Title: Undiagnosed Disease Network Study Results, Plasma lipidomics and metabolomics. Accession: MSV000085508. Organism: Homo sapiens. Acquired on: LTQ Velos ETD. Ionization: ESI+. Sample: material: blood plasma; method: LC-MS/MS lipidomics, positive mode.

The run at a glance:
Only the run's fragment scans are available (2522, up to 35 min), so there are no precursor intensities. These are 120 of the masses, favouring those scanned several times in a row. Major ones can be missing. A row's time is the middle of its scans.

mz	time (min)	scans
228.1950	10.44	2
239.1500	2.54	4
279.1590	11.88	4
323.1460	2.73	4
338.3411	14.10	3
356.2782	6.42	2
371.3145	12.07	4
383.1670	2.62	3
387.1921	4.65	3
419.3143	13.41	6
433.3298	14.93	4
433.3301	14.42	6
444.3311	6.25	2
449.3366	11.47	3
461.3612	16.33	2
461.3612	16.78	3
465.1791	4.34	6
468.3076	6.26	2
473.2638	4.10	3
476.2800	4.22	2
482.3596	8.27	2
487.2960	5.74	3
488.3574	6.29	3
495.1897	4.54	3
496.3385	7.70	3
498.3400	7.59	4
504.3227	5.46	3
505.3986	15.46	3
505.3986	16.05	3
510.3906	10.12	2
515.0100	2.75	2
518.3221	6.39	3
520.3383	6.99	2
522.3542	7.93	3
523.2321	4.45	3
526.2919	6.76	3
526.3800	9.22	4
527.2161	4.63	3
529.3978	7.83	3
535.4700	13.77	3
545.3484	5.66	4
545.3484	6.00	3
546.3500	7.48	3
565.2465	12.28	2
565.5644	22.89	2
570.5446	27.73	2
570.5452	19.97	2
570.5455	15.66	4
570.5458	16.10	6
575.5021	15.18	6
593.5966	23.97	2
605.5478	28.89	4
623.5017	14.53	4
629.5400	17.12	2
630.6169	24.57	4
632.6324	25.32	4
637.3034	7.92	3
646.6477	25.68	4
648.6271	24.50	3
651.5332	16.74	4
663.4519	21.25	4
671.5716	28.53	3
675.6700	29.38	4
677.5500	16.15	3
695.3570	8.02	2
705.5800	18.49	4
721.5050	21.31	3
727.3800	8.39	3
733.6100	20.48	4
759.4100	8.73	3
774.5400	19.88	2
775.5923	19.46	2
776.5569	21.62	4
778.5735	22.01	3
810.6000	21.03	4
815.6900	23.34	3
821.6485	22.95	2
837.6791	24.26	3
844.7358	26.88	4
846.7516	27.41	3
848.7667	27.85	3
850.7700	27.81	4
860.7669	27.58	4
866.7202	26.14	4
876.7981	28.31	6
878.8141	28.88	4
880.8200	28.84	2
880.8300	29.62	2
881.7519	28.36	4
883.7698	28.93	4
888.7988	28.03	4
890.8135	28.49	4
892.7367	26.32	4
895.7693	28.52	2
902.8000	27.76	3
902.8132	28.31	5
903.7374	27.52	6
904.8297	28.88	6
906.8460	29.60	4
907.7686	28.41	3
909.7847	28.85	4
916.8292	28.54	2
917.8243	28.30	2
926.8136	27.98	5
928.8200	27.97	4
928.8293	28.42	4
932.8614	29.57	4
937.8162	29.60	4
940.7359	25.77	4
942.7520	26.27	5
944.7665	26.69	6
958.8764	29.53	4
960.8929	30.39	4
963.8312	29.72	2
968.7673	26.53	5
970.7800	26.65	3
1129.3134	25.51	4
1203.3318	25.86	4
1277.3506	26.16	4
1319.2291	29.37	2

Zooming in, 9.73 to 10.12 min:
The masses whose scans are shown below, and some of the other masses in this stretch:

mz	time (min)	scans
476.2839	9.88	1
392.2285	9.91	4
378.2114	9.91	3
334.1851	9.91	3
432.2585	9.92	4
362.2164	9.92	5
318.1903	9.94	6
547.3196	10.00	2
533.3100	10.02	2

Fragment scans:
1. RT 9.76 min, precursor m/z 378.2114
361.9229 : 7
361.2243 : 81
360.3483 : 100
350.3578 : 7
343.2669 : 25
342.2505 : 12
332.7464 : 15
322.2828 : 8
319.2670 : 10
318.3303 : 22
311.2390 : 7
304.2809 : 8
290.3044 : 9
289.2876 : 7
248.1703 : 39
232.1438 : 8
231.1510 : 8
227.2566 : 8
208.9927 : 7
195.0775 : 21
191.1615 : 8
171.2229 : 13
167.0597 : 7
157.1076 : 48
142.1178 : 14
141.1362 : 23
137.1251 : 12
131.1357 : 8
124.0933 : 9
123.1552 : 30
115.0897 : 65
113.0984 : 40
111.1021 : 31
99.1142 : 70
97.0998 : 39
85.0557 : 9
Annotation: Ion formula probably C17H32NO8+. A better scan would help confirm this. Much of the strong signal is not assigned to this ion.

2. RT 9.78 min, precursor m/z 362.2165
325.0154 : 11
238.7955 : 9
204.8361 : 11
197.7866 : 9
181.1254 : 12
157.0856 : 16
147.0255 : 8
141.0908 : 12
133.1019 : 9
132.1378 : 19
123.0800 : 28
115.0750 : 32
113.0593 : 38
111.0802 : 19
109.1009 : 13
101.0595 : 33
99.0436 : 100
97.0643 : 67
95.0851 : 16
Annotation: Likely formula C17H28O7 ([M+NH4]+, ion C17H32NO7+). Estimated probability 0.79.
Assigned peaks:
157.0856 = C8H13O3+
141.0908 = C8H13O2+
133.1019 = C10H13+
123.0800 = C8H11O+
115.0750 = C6H11O2+
113.0593 = C6H9O2+
111.0802 = C7H11O+
109.1009 = C8H13+
101.0595 = C5H9O2+
99.0436 = C5H7O2+
97.0643 = C6H9O+
95.0851 = C7H11+

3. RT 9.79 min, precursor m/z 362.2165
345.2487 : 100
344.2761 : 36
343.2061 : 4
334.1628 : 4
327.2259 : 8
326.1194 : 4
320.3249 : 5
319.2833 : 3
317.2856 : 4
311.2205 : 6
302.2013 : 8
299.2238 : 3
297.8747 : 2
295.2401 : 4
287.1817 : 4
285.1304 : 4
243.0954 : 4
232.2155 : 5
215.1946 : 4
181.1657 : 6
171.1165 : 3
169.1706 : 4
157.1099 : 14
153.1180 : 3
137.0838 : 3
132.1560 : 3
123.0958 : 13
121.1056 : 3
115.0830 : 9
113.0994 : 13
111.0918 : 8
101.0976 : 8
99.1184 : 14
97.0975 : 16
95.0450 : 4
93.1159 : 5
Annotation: Composition C17H32NO7+; not identified further. A better scan would help confirm this. Much of the strong signal is not assigned to this ion.

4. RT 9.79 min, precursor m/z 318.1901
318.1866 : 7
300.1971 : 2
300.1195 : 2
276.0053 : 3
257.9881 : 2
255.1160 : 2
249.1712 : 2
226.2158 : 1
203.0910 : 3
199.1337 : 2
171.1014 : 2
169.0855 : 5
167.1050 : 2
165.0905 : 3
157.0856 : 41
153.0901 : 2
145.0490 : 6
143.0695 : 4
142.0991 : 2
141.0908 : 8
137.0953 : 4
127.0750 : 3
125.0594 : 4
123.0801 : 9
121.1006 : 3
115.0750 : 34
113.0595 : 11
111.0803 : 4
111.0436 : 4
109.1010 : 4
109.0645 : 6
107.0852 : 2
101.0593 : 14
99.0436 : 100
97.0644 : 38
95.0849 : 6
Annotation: Likely formula C15H24O6 ([M+NH4]+, ion C15H28NO6+). Estimated probability 0.87.
Chance of each structure for C15H24O6 [M+NH4]+:
11% CC=COC1C(C2COC(C)(C)O2)OC2OC(C)(C)OC21
89% none of these
Assigned peaks:
169.0855 = C9H13O3+
157.0856 = C8H13O3+
145.0490 = C6H9O4+
141.0908 = C8H13O2+
125.0594 = C7H9O2+
123.0801 = C8H11O+
115.0750 = C6H11O2+
113.0595 = C6H9O2+
111.0803 = C7H11O+
109.1010 = C8H13+
109.0645 = C7H9O+
101.0593 = C5H9O2+
99.0436 = C5H7O2+
97.0644 = C6H9O+
95.0849 = C7H11+

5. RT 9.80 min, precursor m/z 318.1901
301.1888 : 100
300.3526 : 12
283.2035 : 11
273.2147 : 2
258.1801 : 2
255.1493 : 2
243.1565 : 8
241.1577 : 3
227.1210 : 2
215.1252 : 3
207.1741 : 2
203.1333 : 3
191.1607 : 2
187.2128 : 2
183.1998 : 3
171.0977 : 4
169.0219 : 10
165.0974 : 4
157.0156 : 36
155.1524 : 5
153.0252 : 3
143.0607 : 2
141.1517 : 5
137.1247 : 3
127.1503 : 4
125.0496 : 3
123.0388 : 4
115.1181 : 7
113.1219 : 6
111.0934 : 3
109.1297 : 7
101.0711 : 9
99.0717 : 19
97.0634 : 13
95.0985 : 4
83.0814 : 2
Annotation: Composition C15H28NO6+; not identified further. A better scan would help confirm this.

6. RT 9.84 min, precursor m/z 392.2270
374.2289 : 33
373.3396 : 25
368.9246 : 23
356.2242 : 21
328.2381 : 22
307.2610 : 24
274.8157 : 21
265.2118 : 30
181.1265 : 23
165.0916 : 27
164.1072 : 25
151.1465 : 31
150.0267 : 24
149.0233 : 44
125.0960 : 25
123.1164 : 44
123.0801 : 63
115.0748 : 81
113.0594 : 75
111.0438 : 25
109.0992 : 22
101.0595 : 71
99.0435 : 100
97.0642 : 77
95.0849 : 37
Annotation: Formula candidates: C18H34NO8+, score 0.61. If right, neutral C18H30O8, [M+NH4]+. Under C18H34NO8+: fragment formulas: 165.0916 C10H13O2+, 164.1072 C10H14NO+, 149.0233 C8H5O3+, 125.0960 C8H13O+, 123.1164 C9H15+, 123.0801 C8H11O+, 115.0748 C6H11O2+, 113.0594 C6H9O2+, 111.0438 C6H7O2+, 101.0595 C5H9O2+, 99.0435 C5H7O2+, 97.0642 C6H9O+, 95.0849 C7H11+. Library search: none.

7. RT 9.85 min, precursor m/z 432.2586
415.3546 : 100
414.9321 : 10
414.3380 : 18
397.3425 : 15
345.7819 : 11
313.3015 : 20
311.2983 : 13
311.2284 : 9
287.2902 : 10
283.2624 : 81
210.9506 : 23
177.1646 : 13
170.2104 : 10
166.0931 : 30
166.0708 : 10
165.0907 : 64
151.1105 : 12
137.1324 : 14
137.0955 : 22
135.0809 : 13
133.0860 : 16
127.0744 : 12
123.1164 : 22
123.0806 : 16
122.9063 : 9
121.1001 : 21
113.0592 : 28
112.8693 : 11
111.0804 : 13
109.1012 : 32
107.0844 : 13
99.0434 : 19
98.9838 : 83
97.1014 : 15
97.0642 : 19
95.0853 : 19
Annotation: Low-mass fragments fit 137.1324 C10H17+, 133.0860 C6H13O3+, 123.1164 C9H15+, 123.0806 C8H11O+, 113.0592 C6H9O2+, 111.0804 C7H11O+, 109.1012 C8H13+, 97.1014 C7H13+, 95.0853 C7H11+. No confident formula. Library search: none.

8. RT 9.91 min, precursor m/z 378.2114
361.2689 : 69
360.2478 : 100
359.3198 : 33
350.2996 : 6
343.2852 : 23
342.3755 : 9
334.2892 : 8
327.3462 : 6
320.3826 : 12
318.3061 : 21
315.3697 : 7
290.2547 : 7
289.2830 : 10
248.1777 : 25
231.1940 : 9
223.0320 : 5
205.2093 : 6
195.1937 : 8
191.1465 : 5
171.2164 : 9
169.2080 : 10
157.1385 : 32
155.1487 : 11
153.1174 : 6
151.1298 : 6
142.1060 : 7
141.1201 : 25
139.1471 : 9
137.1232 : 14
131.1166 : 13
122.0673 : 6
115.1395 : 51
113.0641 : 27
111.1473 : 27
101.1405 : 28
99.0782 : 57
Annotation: Ion formula probably C17H32NO8+. A better scan would help confirm this. Much of the strong signal is not assigned to this ion.

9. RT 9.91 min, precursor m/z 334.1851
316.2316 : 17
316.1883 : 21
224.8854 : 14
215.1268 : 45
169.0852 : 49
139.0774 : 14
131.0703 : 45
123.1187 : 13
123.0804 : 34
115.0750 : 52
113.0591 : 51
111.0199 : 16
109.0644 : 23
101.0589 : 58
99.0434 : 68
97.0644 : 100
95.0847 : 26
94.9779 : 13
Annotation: Ion formula probably C15H28NO7+. This spectrum alone may not be enough to confirm it. Estimated probability 0.79.
Assigned peaks:
215.1268 = C11H19O4+
169.0852 = C9H13O3+
131.0703 = C6H11O3+
123.0804 = C8H11O+
115.0750 = C6H11O2+
113.0591 = C6H9O2+
109.0644 = C7H9O+
101.0589 = C5H9O2+
99.0434 = C5H7O2+
97.0644 = C6H9O+
95.0847 = C7H11+

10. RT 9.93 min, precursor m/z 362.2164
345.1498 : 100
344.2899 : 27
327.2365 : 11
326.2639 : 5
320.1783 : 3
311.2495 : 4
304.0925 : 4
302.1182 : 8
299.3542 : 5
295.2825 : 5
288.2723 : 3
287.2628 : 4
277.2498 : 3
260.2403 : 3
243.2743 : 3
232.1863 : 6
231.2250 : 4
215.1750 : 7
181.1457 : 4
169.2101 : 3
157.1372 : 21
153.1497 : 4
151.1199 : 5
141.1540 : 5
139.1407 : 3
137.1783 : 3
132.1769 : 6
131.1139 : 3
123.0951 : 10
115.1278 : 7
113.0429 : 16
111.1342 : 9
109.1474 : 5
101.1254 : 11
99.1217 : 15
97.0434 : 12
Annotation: Composition C17H32NO7+; not identified further. A better scan would help confirm this.

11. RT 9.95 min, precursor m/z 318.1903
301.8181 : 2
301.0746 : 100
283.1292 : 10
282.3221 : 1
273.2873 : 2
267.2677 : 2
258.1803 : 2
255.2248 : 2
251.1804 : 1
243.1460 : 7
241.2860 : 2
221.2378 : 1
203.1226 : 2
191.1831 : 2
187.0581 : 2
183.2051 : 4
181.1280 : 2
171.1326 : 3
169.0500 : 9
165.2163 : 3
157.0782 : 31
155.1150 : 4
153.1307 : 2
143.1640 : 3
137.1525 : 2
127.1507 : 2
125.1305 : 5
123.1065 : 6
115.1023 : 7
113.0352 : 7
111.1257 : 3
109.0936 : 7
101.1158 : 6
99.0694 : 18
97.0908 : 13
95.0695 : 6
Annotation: Composition C15H28NO6+; not identified further. A better scan would help confirm this. Much of the strong signal is not assigned to this ion.

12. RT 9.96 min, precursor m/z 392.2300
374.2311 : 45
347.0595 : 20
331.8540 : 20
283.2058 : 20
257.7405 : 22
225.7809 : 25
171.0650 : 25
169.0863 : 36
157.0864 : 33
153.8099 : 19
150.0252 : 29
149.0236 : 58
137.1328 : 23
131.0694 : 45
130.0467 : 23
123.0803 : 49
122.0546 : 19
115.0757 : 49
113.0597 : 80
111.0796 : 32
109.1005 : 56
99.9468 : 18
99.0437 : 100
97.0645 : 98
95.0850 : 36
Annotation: Low-mass fragments fit 171.0650 C8H11O4+, 169.0863 C9H13O3+, 137.1328 C10H17+, 123.0803 C8H11O+, 115.0757 C6H11O2+, 113.0597 C6H9O2+, 109.1005 C8H13+, 99.0437 C5H7O2+, 97.0645 C6H9O+, 95.0850 C7H11+. No confident formula. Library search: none.

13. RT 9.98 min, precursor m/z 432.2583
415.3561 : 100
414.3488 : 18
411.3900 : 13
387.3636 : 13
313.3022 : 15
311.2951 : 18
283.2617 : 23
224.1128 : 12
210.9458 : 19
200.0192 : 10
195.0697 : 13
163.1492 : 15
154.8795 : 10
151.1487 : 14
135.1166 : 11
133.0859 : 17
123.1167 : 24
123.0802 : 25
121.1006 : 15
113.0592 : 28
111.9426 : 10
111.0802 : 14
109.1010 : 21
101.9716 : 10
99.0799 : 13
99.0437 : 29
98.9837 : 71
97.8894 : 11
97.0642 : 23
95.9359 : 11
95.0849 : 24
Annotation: Low-mass fragments fit 135.1166 C10H15+, 133.0859 C6H13O3+, 123.1167 C9H15+, 123.0802 C8H11O+, 121.1006 C9H13+, 113.0592 C6H9O2+, 111.0802 C7H11O+, 109.1010 C8H13+, 99.0437 C5H7O2+, 95.0849 C7H11+. No confident formula. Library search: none.

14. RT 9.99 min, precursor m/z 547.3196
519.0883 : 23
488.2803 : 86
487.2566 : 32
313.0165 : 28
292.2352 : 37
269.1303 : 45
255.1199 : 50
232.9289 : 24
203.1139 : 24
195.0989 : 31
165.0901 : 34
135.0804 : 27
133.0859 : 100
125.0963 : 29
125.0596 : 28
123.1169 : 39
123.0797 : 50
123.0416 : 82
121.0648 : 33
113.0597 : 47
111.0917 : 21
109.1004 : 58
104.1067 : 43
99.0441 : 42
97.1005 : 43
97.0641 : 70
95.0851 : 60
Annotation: Low-mass fragments fit 135.0804 C9H11O+, 133.0859 C6H13O3+, 125.0963 C8H13O+, 125.0596 C7H9O2+, 123.1169 C9H15+, 121.0648 C8H9O+, 113.0597 C6H9O2+, 111.0917 C6H11N2+, 109.1004 C8H13+, 104.1067 C5H14NO+, 99.0441 C5H7O2+, 97.1005 C7H13+, 95.0851 C7H11+. No confident formula. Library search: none.

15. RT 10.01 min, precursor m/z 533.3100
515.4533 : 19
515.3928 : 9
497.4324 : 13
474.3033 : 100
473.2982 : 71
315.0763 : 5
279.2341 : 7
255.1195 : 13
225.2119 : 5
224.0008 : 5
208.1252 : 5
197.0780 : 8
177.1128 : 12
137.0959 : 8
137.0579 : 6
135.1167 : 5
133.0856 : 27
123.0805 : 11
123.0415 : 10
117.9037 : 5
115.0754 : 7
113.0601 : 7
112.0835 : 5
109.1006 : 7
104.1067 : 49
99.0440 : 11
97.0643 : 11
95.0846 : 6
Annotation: Low-mass fragments fit 137.0959 C9H13O+, 135.1167 C10H15+, 133.0856 C6H13O3+, 123.0805 C8H11O+, 115.0754 C6H11O2+, 113.0601 C6H9O2+, 109.1006 C8H13+, 104.1067 C5H14NO+, 99.0440 C5H7O2+. No confident formula. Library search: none.

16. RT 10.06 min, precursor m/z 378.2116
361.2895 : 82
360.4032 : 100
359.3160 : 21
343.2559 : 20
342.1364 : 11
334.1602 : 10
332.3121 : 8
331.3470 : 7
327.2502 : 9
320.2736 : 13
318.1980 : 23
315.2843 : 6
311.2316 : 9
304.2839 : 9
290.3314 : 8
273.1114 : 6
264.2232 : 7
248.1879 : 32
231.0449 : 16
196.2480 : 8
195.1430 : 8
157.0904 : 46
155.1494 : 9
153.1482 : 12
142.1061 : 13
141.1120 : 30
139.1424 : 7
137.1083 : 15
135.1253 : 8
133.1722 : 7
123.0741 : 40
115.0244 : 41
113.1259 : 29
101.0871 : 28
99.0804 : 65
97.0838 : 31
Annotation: Ion formula probably C17H32NO8+. A better scan would help confirm this.

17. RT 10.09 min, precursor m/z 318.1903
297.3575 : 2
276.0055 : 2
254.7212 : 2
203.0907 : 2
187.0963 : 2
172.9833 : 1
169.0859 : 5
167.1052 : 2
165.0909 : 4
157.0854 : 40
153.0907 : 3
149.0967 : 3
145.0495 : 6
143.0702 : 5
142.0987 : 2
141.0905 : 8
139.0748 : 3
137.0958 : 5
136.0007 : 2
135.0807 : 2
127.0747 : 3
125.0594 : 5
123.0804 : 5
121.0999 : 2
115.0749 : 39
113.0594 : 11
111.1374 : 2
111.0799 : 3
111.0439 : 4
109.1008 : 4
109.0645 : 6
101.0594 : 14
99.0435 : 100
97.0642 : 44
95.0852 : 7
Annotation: Likely formula C15H24O6 ([M+NH4]+, ion C15H28NO6+). Estimated probability 0.87.
Chance of each structure for C15H24O6 [M+NH4]+:
11% CC=COC1C(C2COC(C)(C)O2)OC2OC(C)(C)OC21
89% none of these
Assigned peaks:
169.0859 = C9H13O3+
157.0854 = C8H13O3+
145.0495 = C6H9O4+
143.0702 = C7H11O3+
141.0905 = C8H13O2+
137.0958 = C9H13O+
125.0594 = C7H9O2+
123.0804 = C8H11O+
115.0749 = C6H11O2+
113.0594 = C6H9O2+
111.0439 = C6H7O2+
109.1008 = C8H13+
109.0645 = C7H9O+
101.0594 = C5H9O2+
99.0435 = C5H7O2+
97.0642 = C6H9O+
95.0852 = C7H11+

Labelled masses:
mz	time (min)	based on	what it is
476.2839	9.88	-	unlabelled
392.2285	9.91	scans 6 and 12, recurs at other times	unlabelled (perhaps background, or a peak's tail)
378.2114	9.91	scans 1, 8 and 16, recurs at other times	tentatively C17H32NO8+ (the spectrum may be mixed) (perhaps background, or a peak's tail)
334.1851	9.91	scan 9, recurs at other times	tentatively C15H28NO7+ (perhaps background, or a peak's tail)
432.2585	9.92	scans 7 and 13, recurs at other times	unlabelled (perhaps background, or a peak's tail)
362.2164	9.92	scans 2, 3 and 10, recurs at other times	probably C17H28O7 [M+NH4]+ (perhaps background, or a peak's tail)
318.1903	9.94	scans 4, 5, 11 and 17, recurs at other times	probably C15H24O6 [M+NH4]+ (perhaps background, or a peak's tail)
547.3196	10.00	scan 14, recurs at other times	unlabelled (perhaps background, or a peak's tail)
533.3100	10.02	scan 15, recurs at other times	unlabelled (perhaps background, or a peak's tail)